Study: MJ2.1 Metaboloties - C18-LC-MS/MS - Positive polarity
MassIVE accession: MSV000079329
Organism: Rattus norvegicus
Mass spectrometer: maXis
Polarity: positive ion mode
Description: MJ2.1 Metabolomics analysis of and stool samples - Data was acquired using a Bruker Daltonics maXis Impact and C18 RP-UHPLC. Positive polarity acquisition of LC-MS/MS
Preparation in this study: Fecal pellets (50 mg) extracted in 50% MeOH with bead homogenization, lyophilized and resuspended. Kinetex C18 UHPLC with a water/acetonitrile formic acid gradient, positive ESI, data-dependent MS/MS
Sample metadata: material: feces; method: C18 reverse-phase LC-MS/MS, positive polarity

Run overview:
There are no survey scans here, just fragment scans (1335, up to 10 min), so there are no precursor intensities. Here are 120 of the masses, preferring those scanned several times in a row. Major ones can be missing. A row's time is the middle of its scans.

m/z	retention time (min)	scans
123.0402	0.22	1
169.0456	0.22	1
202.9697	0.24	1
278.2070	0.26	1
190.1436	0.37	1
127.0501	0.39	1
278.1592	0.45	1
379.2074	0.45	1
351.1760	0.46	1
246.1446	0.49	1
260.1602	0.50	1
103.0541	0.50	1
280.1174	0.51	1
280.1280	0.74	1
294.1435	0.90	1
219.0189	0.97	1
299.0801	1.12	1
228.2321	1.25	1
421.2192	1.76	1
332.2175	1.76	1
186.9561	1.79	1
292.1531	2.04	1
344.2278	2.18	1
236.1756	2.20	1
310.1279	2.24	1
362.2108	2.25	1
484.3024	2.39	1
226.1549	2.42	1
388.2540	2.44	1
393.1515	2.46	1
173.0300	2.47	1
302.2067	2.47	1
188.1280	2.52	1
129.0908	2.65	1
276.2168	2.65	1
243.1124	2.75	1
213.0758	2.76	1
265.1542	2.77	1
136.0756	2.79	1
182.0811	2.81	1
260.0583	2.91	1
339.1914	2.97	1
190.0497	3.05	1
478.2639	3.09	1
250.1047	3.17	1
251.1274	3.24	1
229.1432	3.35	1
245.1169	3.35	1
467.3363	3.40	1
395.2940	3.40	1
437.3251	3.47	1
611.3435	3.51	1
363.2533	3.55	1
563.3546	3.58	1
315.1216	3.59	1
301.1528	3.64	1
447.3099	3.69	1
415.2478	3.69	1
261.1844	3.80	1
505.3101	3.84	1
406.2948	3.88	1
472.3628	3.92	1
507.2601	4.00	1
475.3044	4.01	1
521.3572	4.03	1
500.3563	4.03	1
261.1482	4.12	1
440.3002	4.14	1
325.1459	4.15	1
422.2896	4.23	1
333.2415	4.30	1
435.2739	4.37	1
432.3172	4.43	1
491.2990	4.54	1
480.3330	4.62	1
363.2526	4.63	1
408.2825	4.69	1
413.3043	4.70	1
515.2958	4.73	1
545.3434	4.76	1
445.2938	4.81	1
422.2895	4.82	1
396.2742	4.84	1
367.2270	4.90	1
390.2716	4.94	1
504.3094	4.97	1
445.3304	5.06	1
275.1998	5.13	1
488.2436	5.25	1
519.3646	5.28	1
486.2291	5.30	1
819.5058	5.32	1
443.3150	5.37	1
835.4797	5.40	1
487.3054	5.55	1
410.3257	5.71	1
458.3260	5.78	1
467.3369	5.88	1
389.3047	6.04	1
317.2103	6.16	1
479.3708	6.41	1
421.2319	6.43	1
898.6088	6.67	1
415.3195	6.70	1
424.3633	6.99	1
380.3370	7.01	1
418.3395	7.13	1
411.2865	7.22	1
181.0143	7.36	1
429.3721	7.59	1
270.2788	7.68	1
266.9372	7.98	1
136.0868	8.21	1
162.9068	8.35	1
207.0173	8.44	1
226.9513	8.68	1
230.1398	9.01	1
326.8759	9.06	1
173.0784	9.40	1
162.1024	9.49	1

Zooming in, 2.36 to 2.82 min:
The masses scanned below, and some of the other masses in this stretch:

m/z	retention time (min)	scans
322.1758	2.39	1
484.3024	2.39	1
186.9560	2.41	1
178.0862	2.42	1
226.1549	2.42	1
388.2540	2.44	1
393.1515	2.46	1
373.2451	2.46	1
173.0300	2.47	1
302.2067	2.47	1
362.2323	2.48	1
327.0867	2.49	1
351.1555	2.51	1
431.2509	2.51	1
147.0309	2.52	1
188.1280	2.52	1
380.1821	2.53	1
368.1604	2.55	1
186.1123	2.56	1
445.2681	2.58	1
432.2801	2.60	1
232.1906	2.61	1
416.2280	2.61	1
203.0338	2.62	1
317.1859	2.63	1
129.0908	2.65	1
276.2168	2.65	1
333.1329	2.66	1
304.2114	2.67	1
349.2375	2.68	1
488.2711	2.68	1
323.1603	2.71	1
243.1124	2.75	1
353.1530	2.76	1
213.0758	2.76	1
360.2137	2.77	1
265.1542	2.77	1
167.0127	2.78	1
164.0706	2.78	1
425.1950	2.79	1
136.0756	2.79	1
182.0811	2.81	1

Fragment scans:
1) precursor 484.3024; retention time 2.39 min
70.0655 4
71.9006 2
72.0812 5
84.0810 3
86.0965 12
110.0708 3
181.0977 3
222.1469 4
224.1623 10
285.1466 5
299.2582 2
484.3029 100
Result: Small ions: 110.0708 C5H8N3+, 86.0965 C5H12N+, 84.0810 C5H10N+, 72.0812 C4H10N+, 70.0655 C4H8N+. Often a marker: 110.0708 (histidine immonium), 86.0965 (leucine or isoleucine immonium), 84.0810 (lysine or pipecolate immonium); isomers are possible. Formula: undetermined. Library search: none.

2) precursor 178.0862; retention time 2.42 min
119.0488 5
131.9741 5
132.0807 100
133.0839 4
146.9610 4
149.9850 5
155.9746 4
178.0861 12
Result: C10H12NO2+; most likely C10H11NO2 as [M+H]+. No structure assigned.
Structure candidates for C10H11NO2 [M+H]+, most likely first:
- 1,2,3,4-Tetrahydroisoquinoline-3-carboxylic acid, O=C(O)C1Cc2ccccc2CN1 (0.12)
- O=C(O)C1NCCc2ccccc21 (0.03)
- not listed (0.85)

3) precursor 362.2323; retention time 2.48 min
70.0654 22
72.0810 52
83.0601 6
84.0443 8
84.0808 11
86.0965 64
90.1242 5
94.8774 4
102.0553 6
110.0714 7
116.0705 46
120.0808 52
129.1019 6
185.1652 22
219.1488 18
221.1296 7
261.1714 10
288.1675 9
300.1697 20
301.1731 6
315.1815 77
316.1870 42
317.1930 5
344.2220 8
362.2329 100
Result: Fragments: 120.0808 C8H10N+, 86.0965 C5H12N+. Best formula C21H31NO4 as [M+H]+; not identified further.

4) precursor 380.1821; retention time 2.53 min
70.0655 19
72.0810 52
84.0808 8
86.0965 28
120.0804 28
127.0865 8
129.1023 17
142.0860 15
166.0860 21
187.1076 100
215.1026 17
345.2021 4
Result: Peaks explained: 187.1076 C8H15N2O3+, 166.0860 C9H12NO2+, 120.0804 C8H10N+, 86.0965 C5H12N+, 72.0810 C4H10N+, 70.0655 C4H8N+. [M+H]+ of C18H25N3O6; a weak lead is Asp-Val-Phe, CC(C)C(NC(=O)C(N)CC(=O)O)C(=O)NC(Cc1ccccc1)C(=O)O or something close to it. Class: Polypeptides.

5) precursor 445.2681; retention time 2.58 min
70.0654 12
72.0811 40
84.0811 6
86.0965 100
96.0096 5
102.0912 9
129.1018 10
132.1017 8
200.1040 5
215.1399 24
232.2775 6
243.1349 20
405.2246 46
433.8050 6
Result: Small ions: 132.1017 C6H14NO2+, 102.0912 C5H12NO+, 86.0965 C5H12N+, 72.0811 C4H10N+, 70.0654 C4H8N+. Often a marker: 86.0965 (leucine or isoleucine immonium); isomers are possible. Formula: undetermined. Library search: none.

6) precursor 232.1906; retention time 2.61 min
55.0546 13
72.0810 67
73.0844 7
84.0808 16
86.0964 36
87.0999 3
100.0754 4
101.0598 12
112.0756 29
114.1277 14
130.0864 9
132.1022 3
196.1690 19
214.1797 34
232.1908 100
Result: C12H26NO3+; most likely C12H25NO3 as [M+H]+. No structure assigned.

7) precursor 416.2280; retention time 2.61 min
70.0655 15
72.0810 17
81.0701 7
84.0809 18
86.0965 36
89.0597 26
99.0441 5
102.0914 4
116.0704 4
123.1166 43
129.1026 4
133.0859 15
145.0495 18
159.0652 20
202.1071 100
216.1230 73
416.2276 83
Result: C20H34NO8+; most likely C20H33NO8 as [M+H]+. No structure assigned.

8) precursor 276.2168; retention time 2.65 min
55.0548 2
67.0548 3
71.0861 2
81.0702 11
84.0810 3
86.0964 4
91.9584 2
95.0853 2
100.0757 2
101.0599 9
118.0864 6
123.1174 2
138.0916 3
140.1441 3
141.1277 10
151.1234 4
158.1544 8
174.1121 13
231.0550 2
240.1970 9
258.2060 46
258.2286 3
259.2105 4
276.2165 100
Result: C14H30NO4+; most likely C14H29NO4 as [M+H]+. No structure assigned.

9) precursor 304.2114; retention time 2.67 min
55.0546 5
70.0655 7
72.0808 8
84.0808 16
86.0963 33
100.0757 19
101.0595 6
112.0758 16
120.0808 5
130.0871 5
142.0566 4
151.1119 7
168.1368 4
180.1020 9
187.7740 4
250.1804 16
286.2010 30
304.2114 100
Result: C15H30NO5+; most likely C15H29NO5 as [M+H]+. No structure assigned.

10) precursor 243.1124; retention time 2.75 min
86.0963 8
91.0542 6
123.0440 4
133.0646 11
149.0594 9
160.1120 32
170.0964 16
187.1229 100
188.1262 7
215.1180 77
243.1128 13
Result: Ion formula C14H15N2O2+; adduct and structure open.

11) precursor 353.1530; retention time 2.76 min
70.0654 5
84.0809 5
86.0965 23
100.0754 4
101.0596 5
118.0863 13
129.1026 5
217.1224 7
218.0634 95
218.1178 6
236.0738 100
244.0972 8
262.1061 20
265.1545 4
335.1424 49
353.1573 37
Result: Neutral losses: H2O to 335.1424. Small ions: 118.0863 C5H12NO2+, 101.0596 C5H9O2+, 86.0965 C5H12N+, 70.0654 C4H8N+. Often a marker: 86.0965 (leucine or isoleucine immonium); isomers are possible. Formula candidates: C17H25N2O4S+, score 0.36. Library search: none.

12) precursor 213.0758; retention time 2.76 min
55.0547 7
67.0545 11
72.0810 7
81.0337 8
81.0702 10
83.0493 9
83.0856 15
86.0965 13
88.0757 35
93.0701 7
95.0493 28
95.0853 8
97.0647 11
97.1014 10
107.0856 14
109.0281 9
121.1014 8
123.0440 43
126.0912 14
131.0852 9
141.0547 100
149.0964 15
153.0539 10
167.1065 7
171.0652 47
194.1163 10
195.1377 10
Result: Neutral losses: C2H2O to 171.0652. Small ions: 171.0652 C8H11O4+, 141.0547 C7H9O3+, 123.0440 C7H7O2+, 95.0493 C6H7O+, 83.0856 C6H11+. Formula: undetermined. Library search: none.

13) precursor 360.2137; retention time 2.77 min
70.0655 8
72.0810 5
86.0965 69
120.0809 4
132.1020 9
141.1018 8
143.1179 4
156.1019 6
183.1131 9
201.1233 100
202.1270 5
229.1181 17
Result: C16H30N3O6+; most likely C16H29N3O6 as [M+H]+. No structure assigned. Class: Polypeptides.
Structure candidates for C16H29N3O6 [M+H]+, most likely first:
- Asp-Ile-Ile, CCC(C)C(NC(=O)C(NC(=O)C(N)CC(=O)O)C(C)CC)C(=O)O (0.11)
- Asp-Leu-Ile, CCC(C)C(NC(=O)C(CC(C)C)NC(=O)C(N)CC(=O)O)C(=O)O (0.08)
- Asp-Leu-Leu, CC(C)CC(NC(=O)C(CC(C)C)NC(=O)C(N)CC(=O)O)C(=O)O (0.07)
- Asp-Ile-Leu, CCC(C)C(NC(=O)C(N)CC(=O)O)C(=O)NC(CC(C)C)C(=O)O (0.07)
- not listed (0.67)

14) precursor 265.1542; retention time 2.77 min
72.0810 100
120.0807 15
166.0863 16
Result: Likely Valylphenylalanine, CC(C)C(N)C(=O)NC(Cc1ccccc1)C(=O)O or a close isomer (C14H20N2O3, [M+H]+). Class: Carboxylic acids and derivatives.
Structure candidates for C14H20N2O3 [M+H]+, most likely first:
- Valylphenylalanine, CC(C)C(N)C(=O)NC(Cc1ccccc1)C(=O)O (0.38)
- not listed (0.62)

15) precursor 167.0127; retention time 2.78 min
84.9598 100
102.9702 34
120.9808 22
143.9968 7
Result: Reads as inorganic or metal-containing ion.

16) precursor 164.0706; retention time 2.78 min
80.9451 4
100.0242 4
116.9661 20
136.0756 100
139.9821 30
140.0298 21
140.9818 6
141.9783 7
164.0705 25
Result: Ion formula C9H10NO2+; adduct and structure open. This ion alone may not settle the call.

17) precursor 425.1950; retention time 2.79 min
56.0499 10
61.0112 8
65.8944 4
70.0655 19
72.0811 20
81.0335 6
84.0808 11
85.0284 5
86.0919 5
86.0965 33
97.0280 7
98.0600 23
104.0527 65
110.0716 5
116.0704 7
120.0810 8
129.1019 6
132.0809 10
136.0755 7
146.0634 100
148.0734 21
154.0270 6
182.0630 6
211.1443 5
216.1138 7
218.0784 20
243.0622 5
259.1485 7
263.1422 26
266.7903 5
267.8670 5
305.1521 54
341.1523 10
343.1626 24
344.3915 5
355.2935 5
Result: Neutral losses: C6H10O5 to 263.1422. Small ions: 98.0600 C5H8NO+, 86.0965 C5H12N+, 84.0808 C5H10N+, 72.0811 C4H10N+, 70.0655 C4H8N+. Often a marker: 86.0965 (leucine or isoleucine immonium), 70.0655 (proline immonium); isomers are possible. Formula: undetermined. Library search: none.

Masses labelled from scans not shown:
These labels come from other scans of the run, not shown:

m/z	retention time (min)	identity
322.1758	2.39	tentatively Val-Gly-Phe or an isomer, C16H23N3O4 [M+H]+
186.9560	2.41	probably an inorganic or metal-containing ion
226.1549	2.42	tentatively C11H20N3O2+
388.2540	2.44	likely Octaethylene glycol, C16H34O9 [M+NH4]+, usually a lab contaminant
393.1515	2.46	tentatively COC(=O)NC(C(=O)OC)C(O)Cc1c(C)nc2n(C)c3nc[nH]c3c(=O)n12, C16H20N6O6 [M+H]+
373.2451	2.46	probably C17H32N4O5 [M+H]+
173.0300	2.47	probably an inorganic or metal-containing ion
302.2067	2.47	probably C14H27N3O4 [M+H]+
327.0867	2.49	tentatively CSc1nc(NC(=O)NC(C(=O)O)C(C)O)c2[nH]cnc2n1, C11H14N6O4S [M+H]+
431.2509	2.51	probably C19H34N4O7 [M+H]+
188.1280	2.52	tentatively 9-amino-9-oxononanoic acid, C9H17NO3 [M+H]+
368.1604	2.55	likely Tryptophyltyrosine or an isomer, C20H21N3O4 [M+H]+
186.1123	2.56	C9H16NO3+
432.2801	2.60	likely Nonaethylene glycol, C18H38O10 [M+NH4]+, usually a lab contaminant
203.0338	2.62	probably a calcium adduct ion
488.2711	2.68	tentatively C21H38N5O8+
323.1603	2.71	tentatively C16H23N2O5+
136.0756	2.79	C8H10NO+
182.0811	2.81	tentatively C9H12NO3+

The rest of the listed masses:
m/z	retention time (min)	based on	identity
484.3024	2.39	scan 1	no label
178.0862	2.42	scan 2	probably C10H11NO2 [M+H]+
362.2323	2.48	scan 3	probably C21H31NO4 [M+H]+
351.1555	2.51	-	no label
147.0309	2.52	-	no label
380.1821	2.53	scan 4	tentatively Asp-Val-Phe or an isomer, C18H25N3O6 [M+H]+
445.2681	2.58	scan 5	no label
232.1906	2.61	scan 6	probably C12H25NO3 [M+H]+
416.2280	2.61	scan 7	probably C20H33NO8 [M+H]+
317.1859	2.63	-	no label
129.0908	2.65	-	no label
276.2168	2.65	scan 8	probably C14H29NO4 [M+H]+
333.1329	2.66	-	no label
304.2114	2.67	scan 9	probably C15H29NO5 [M+H]+
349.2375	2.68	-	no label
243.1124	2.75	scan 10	C14H15N2O2+
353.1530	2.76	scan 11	no label
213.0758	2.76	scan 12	no label
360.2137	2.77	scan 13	probably C16H29N3O6 [M+H]+
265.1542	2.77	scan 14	likely Valylphenylalanine or an isomer, C14H20N2O3 [M+H]+
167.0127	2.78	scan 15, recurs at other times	probably an inorganic or metal-containing ion (perhaps background, or a peak's tail)
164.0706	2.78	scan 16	probably C9H10NO2+
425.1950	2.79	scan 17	no label